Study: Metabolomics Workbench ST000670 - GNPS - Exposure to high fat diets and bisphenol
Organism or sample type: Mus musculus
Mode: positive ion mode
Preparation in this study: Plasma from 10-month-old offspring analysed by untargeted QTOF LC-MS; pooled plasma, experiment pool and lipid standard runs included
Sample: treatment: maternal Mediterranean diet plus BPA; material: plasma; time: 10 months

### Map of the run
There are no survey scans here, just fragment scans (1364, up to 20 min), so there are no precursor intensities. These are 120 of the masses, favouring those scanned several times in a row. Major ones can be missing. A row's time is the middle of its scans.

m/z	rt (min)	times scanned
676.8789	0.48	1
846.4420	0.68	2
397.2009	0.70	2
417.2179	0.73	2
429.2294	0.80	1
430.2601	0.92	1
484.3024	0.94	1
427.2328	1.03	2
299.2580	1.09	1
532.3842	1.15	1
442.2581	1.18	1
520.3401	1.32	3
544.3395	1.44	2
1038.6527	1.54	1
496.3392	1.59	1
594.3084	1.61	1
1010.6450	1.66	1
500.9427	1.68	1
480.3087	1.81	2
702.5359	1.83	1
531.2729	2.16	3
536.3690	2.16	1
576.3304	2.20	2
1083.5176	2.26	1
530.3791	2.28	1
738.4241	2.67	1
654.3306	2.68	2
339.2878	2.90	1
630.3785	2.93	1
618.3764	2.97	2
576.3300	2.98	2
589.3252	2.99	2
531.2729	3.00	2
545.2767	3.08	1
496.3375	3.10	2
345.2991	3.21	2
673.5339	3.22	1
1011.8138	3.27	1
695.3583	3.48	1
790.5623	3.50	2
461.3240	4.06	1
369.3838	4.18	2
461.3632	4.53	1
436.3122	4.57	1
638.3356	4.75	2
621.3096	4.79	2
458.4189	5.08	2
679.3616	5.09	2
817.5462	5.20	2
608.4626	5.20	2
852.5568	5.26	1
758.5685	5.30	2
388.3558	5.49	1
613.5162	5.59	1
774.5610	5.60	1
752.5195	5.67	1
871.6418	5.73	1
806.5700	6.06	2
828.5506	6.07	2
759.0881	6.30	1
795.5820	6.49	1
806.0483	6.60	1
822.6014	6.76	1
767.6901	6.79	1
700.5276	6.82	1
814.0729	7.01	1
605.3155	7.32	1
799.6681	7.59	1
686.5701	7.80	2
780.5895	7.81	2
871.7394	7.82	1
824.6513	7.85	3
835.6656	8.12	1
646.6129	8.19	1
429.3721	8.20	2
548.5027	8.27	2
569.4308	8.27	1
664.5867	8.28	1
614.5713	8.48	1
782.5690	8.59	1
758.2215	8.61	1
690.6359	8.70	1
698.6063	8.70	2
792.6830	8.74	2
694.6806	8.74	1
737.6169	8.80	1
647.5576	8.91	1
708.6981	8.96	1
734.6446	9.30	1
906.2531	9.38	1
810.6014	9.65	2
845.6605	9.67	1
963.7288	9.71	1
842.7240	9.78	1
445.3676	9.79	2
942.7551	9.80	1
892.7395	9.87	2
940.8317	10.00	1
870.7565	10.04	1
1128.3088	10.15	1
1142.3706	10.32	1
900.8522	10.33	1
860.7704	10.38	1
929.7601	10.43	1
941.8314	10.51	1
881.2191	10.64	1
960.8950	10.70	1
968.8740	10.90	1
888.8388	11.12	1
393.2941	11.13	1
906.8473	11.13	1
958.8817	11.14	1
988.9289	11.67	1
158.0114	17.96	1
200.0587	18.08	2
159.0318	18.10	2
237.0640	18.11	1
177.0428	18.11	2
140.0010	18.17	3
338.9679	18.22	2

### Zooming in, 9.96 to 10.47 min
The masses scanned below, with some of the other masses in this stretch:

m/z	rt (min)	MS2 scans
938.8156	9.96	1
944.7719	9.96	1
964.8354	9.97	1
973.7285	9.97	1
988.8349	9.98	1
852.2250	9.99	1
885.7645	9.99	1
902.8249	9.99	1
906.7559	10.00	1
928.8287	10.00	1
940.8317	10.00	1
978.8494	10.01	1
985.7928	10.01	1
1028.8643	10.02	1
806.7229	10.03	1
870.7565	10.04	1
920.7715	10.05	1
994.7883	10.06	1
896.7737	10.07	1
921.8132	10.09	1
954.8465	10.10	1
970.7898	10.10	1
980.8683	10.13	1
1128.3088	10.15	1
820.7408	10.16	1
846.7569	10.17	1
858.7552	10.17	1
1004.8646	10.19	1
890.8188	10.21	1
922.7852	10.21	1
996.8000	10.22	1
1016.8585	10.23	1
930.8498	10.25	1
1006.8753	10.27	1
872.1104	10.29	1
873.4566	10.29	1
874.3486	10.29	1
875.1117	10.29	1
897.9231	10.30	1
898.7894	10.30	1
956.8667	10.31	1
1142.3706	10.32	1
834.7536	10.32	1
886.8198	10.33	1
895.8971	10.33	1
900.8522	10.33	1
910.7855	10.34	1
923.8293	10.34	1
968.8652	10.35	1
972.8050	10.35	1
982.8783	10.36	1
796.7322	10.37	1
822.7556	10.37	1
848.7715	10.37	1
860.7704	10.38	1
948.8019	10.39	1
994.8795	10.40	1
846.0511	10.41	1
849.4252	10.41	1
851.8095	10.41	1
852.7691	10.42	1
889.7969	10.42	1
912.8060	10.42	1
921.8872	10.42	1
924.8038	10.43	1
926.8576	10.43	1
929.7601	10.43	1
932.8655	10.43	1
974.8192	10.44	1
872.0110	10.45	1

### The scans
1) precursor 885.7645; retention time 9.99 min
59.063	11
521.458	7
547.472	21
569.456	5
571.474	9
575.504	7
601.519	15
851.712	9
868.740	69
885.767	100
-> Ion formula probably C55H101N2O6+. Confidence 0.65.
Fragment ions: 885.767: C55H101N2O6+ (precursor); 868.740: C55H98NO6+ loss of NH3; 571.474: C37H63O4+; 521.458: C33H61O4+

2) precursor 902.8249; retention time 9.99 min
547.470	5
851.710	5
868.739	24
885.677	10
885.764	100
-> Ion formula probably C57H108NO6+. A better scan would help confirm this. Some main peaks are unassigned, so the spectrum may be mixed.

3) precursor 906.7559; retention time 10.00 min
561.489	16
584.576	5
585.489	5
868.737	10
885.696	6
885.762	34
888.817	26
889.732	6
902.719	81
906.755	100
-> Ion formula probably C58H100NO6+. Some main peaks are unassigned, so the spectrum may be mixed.

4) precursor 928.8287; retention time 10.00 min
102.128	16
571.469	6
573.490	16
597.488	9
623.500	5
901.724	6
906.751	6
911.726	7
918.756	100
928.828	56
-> Ion formula probably C59H110NO6+.

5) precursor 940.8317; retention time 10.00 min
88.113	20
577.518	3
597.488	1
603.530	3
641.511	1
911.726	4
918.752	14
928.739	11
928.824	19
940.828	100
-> Ion formula probably C60H110NO6+.

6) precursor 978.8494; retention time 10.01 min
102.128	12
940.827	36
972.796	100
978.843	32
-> Ion formula probably C63H112NO6+. Some main peaks are unassigned, so the spectrum may be mixed.

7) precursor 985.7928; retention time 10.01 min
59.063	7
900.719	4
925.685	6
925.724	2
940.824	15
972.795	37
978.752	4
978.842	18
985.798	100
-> Ion formula probably C63H105N2O6+. Another ion of the same compound would help confirm this.

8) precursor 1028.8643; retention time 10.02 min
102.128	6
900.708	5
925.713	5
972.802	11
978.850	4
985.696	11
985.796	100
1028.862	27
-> Ion formula probably C67H114NO6+. A better scan would help confirm this. Some main peaks are unassigned, so the spectrum may be mixed.

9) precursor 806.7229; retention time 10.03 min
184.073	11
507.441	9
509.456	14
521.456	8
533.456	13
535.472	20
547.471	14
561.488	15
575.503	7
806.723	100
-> Lipid: TG 47:2 (C50H92O6, [M+NH4]+).
Fragment ions: 806.723: C50H96NO6+ (precursor); 575.503: C37H67O4+; 561.488: C36H65O4+; 547.471: C35H63O4+; 535.472: C34H63O4+; 533.456: C34H61O4+; 521.456: C33H61O4+; 509.456: C32H61O4+; 507.441: C32H59O4+

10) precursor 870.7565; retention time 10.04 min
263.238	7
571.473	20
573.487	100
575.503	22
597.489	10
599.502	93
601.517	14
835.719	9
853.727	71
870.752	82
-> Level 3: TG 52:5 | C55H96O6 | [M+NH4]+. Only the total of carbons and double bonds is known.
Fragment ions: 870.752: C55H100NO6+ (precursor); 853.727: C55H97O6+ loss of NH3; 835.719: C55H95O5+ loss of H2O + NH3; 601.517: C39H69O4+; 599.502: C39H67O4+; 597.489: C39H65O4+; 575.503: C37H67O4+; 573.487: C37H65O4+; 571.473: C37H63O4+; 263.238: C18H31O+

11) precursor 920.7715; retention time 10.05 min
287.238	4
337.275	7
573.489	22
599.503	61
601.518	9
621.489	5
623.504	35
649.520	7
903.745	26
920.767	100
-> Lipid: TG 56:8 (C59H98O6, [M+NH4]+). Sum composition; the individual chains are not resolved.
Fragment ions: 920.767: C59H102NO6+ (precursor); 903.745: C59H99O6+ loss of NH3; 649.520: C43H69O4+; 623.504: C41H67O4+; 621.489: C41H65O4+; 601.518: C39H69O4+; 599.503: C39H67O4+; 573.489: C37H65O4+; 337.275: C21H37O3+; 287.238: C20H31O+

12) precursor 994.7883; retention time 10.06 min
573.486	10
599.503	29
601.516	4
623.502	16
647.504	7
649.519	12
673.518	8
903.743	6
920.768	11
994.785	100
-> Ion formula probably C65H104NO6+. Confidence 0.74.
Fragment ions: 994.785: C65H104NO6+ (precursor); 903.743: C59H99O6+ loss of C6H5N; 673.518: C45H69O4+; 649.519: C43H69O4+; 647.504: C43H67O4+; 623.502: C41H67O4+; 601.516: C39H69O4+; 599.503: C39H67O4+; 573.486: C37H65O4+

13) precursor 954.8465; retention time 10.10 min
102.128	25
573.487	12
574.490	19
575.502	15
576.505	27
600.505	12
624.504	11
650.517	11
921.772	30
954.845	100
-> Ion formula probably C61H112NO6+. A better scan would help confirm this.

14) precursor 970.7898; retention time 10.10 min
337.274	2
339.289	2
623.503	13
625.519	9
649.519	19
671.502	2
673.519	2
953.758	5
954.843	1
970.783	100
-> [M+NH4]+ of TG 60:11, C63H100O6 (rule-based lipid annotation).
Fragment ions: 970.783: C63H104NO6+ (precursor); 953.758: C63H101O6+ loss of NH3; 673.519: C45H69O4+; 671.502: C45H67O4+; 649.519: C43H69O4+; 625.519: C41H69O4+; 623.503: C41H67O4+; 339.289: C21H39O3+; 337.274: C21H37O3+

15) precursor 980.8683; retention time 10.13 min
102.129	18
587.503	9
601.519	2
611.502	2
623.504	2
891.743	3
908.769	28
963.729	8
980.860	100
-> Ion formula probably C63H114NO6+. Confidence 0.71.
Fragment ions: 980.860: C63H114NO6+ (precursor); 908.769: C58H102NO6+ loss of C5H12; 623.504: C41H67O4+; 611.502: C40H67O4+; 601.519: C39H69O4+; 587.503: C38H67O4+

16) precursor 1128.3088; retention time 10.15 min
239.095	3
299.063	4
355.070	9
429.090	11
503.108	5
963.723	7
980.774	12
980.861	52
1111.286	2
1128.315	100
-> Likely siloxane background ion. A better scan would help confirm this. Confidence 0.93.

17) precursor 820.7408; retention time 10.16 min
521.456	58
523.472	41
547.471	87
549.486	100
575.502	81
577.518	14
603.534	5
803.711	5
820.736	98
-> Lipid: TG 48:2 (C51H94O6, [M+NH4]+).
Fragment ions: 820.736: C51H98NO6+ (precursor); 803.711: C51H95O6+ loss of NH3; 603.534: C39H71O4+; 577.518: C37H69O4+; 575.502: C37H67O4+; 549.486: C35H65O4+; 547.471: C35H63O4+; 523.472: C33H63O4+; 521.456: C33H61O4+

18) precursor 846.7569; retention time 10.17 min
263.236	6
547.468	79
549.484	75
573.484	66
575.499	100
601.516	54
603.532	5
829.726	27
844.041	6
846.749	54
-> triacylglycerol; TG 50:3; C53H96O6; [M+NH4]+.
Fragment ions: 846.749: C53H100NO6+ (precursor); 829.726: C53H97O6+ loss of NH3; 603.532: C39H71O4+; 601.516: C39H69O4+; 575.499: C37H67O4+; 573.484: C37H65O4+; 549.484: C35H65O4+; 547.468: C35H63O4+; 263.236: C18H31O+

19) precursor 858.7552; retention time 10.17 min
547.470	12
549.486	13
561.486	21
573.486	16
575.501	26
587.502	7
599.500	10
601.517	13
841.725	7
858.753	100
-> triacylglycerol; TG 51:4; C54H96O6; [M+NH4]+.
Fragment ions: 858.753: C54H100NO6+ (precursor); 841.725: C54H97O6+ loss of NH3; 601.517: C39H69O4+; 599.500: C39H67O4+; 587.502: C38H67O4+; 575.501: C37H67O4+; 573.486: C37H65O4+; 561.486: C36H65O4+; 549.486: C35H65O4+; 547.470: C35H63O4+

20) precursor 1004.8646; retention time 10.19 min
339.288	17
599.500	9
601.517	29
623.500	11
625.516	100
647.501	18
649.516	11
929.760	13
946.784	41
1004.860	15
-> Ion formula probably C65H114NO6+. Confidence 0.89.
Fragment ions: 1004.860: C65H114NO6+ (precursor); 946.784: C61H104NO6+ loss of C4H10; 649.516: C43H69O4+; 647.501: C43H67O4+; 625.516: C41H69O4+; 623.500: C41H67O4+; 601.517: C39H69O4+; 599.500: C39H67O4+; 339.288: C21H39O3+

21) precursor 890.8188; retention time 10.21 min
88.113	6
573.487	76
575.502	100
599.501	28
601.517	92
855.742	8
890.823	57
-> Ion formula probably C56H108NO6+.

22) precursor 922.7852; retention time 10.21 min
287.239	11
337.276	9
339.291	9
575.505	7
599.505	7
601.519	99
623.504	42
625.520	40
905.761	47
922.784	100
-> Lipid: TG 56:7 (C59H100O6, [M+NH4]+).
Fragment ions: 922.784: C59H104NO6+ (precursor); 905.761: C59H101O6+ loss of NH3; 625.520: C41H69O4+; 623.504: C41H67O4+; 601.519: C39H69O4+; 599.505: C39H67O4+; 575.505: C37H67O4+; 339.291: C21H39O3+; 337.276: C21H37O3+; 287.239: C20H31O+

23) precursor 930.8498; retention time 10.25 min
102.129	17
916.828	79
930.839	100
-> Ion formula probably C59H112NO6+. Confidence 0.75.
Fragment ions: 930.839: C59H112NO6+ (precursor); 916.828: C58H110NO6+ loss of CH2

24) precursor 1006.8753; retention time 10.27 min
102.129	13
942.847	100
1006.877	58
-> Ion formula probably C65H116NO6+. A better scan would help confirm this. Confidence 0.83.
Fragment ions: 1006.877: C65H116NO6+ (precursor); 942.847: C60H112NO6+ loss of C5H4

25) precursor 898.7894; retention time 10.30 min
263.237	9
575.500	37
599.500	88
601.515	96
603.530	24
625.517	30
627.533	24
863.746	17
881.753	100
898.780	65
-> triacylglycerol; TG 54:5; C57H100O6; [M+NH4]+.
Fragment ions: 898.780: C57H104NO6+ (precursor); 881.753: C57H101O6+ loss of NH3; 863.746: C57H99O5+ loss of H2O + NH3; 627.533: C41H71O4+; 625.517: C41H69O4+; 603.530: C39H71O4+; 601.515: C39H69O4+; 599.500: C39H67O4+; 575.500: C37H67O4+; 263.237: C18H31O+

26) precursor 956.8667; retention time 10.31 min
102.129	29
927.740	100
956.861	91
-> Ion formula probably C61H114NO6+.

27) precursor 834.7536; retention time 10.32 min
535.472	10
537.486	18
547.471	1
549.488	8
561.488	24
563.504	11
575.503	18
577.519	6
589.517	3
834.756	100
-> [M+NH4]+ of TG 49:2, C52H96O6 (rule-based lipid annotation).
Fragment ions: 834.756: C52H100NO6+ (precursor); 589.517: C38H69O4+; 577.519: C37H69O4+; 575.503: C37H67O4+; 563.504: C36H67O4+; 561.488: C36H65O4+; 549.488: C35H65O4+; 547.471: C35H63O4+; 537.486: C34H65O4+; 535.472: C34H63O4+

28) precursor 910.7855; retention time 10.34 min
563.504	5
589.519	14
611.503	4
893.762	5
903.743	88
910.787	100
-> Composition C58H104NO6+; not identified further.

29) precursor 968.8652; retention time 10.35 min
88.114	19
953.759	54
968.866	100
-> Ion formula probably C62H114NO6+. A better scan would help confirm this.

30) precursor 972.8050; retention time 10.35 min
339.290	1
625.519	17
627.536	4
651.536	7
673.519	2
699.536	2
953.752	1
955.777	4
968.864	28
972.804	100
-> [M+NH4]+ of TG 60:10, C63H102O6 (rule-based lipid annotation). Sum composition; the individual chains are not resolved.
Fragment ions: 972.804: C63H106NO6+ (precursor); 955.777: C63H103O6+ loss of NH3; 699.536: C47H71O4+; 673.519: C45H69O4+; 651.536: C43H71O4+; 627.536: C41H71O4+; 625.519: C41H69O4+; 339.290: C21H39O3+

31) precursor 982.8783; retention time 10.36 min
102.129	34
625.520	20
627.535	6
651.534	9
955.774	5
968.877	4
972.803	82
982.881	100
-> Ion formula probably C63H116NO6+.

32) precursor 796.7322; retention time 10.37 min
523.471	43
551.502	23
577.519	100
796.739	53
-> Ion formula probably C49H98NO6+.

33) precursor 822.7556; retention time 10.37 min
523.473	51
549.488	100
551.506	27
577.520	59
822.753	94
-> Lipid: TG 48:1 (C51H96O6, [M+NH4]+).
Fragment ions: 822.753: C51H100NO6+ (precursor); 577.520: C37H69O4+; 551.506: C35H67O4+; 549.488: C35H65O4+; 523.473: C33H63O4+

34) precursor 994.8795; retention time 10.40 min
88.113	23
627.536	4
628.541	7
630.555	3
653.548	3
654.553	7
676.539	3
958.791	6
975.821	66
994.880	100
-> Ion formula probably C64H116NO6+.

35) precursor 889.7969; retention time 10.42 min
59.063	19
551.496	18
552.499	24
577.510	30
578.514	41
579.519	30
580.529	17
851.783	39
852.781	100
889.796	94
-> Composition C55H105N2O6+; not identified further. Another ion of the same compound would help confirm this. Confidence 0.95.
Fragment ions: 889.796: C55H105N2O6+ (precursor); 851.783: C52H103N2O6+ loss of C3H2; 580.529: C36H70NO4+; 578.514: C36H68NO4+; 552.499: C34H66NO4+

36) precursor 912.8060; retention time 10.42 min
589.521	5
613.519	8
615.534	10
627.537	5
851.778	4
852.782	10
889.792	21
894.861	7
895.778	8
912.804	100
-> Composition C58H106NO6+; not identified further. Confidence 0.96. Likely class: Glycerolipids.
Fragment ions: 912.804: C58H106NO6+ (precursor); 895.778: C58H103O6+ loss of NH3; 852.782: C56H102NO4+ loss of C2H4O2; 627.537: C41H71O4+; 615.534: C40H71O4+; 613.519: C40H69O4+; 589.521: C38H69O4+

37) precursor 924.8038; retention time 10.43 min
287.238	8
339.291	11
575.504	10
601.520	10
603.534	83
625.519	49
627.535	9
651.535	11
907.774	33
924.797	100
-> [M+NH4]+ of TG 56:6, C59H102O6 (rule-based lipid annotation).
Fragment ions: 924.797: C59H106NO6+ (precursor); 907.774: C59H103O6+ loss of NH3; 651.535: C43H71O4+; 627.535: C41H71O4+; 625.519: C41H69O4+; 603.534: C39H71O4+; 601.520: C39H69O4+; 575.504: C37H67O4+; 339.291: C21H39O3+; 287.238: C20H31O+

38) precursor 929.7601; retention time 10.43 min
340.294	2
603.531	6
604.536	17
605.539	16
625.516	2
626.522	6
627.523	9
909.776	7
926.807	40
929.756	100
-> Elutes with scan 37, and together they fit one molecule, C59H102O6, as [M+NH4]+ there and [M+Na]+ here. The ion is then C59H102NaO6+.

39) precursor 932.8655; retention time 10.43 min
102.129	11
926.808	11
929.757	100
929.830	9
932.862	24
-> Ion formula probably C59H114NO6+. A better scan would help confirm this. Some main peaks are unassigned, so the spectrum may be mixed.

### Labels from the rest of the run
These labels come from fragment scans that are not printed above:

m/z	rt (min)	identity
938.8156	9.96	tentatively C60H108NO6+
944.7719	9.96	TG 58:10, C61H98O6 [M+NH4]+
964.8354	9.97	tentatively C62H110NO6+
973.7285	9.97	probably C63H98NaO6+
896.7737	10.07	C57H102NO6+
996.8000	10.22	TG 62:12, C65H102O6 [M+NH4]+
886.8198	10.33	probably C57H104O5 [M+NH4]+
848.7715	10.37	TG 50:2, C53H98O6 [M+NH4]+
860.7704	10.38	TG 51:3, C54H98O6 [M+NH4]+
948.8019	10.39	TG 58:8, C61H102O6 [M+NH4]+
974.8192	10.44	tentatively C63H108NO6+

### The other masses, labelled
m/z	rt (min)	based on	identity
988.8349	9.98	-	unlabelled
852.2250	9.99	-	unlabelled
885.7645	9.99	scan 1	tentatively C55H101N2O6+
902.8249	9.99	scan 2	tentatively C57H108NO6+ (the spectrum may be mixed)
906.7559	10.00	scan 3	tentatively C58H100NO6+ (the spectrum may be mixed)
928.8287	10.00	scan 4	tentatively C59H110NO6+
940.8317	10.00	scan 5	tentatively C60H110NO6+
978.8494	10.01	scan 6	tentatively C63H112NO6+ (the spectrum may be mixed)
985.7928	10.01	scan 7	tentatively C63H105N2O6+
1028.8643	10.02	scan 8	tentatively C67H114NO6+ (the spectrum may be mixed)
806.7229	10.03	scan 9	TG 47:2, C50H92O6 [M+NH4]+
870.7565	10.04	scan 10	TG 52:5, C55H96O6 [M+NH4]+
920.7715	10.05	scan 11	TG 56:8, C59H98O6 [M+NH4]+
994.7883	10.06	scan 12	tentatively C65H104NO6+
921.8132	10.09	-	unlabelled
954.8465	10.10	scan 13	tentatively C61H112NO6+
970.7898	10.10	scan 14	TG 60:11, C63H100O6 [M+NH4]+
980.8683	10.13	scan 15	tentatively C63H114NO6+
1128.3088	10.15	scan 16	probably a siloxane background ion
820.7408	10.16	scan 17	TG 48:2, C51H94O6 [M+NH4]+
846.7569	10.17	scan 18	TG 50:3, C53H96O6 [M+NH4]+
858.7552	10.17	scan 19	TG 51:4, C54H96O6 [M+NH4]+
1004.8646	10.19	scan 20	tentatively C65H114NO6+
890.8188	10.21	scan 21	tentatively C56H108NO6+
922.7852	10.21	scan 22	TG 56:7, C59H100O6 [M+NH4]+
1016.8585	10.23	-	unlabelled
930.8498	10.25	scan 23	tentatively C59H112NO6+
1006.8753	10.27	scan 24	tentatively C65H116NO6+
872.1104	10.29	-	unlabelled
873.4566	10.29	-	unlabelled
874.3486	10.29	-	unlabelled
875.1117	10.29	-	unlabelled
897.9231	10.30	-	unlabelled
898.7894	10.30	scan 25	TG 54:5, C57H100O6 [M+NH4]+
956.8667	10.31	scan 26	tentatively C61H114NO6+
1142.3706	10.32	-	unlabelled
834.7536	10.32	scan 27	TG 49:2, C52H96O6 [M+NH4]+
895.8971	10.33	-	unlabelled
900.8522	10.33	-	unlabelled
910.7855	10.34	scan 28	probably C58H104NO6+
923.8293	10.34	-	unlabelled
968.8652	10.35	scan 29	tentatively C62H114NO6+
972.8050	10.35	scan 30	TG 60:10, C63H102O6 [M+NH4]+
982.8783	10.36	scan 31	tentatively C63H116NO6+
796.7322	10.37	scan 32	tentatively C49H98NO6+
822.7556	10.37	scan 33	TG 48:1, C51H96O6 [M+NH4]+
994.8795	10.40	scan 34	tentatively C64H116NO6+
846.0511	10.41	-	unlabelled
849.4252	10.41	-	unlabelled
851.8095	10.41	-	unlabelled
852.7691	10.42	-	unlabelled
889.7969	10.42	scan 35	probably C55H105N2O6+
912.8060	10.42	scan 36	C58H106NO6+
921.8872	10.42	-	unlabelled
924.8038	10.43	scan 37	TG 56:6, C59H102O6 [M+NH4]+
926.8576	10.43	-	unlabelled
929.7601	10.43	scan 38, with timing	probably [M+Na]+ of the molecule that gives 924.8038 (TG 56:6)
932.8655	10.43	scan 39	tentatively C59H114NO6+ (the spectrum may be mixed)
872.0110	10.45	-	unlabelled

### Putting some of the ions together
- At 10.43 min, 2 masses probably come from one molecule, TG 56:6 (C59H102O6): 924.8038 [M+NH4]+ and 929.7601 [M+Na]+.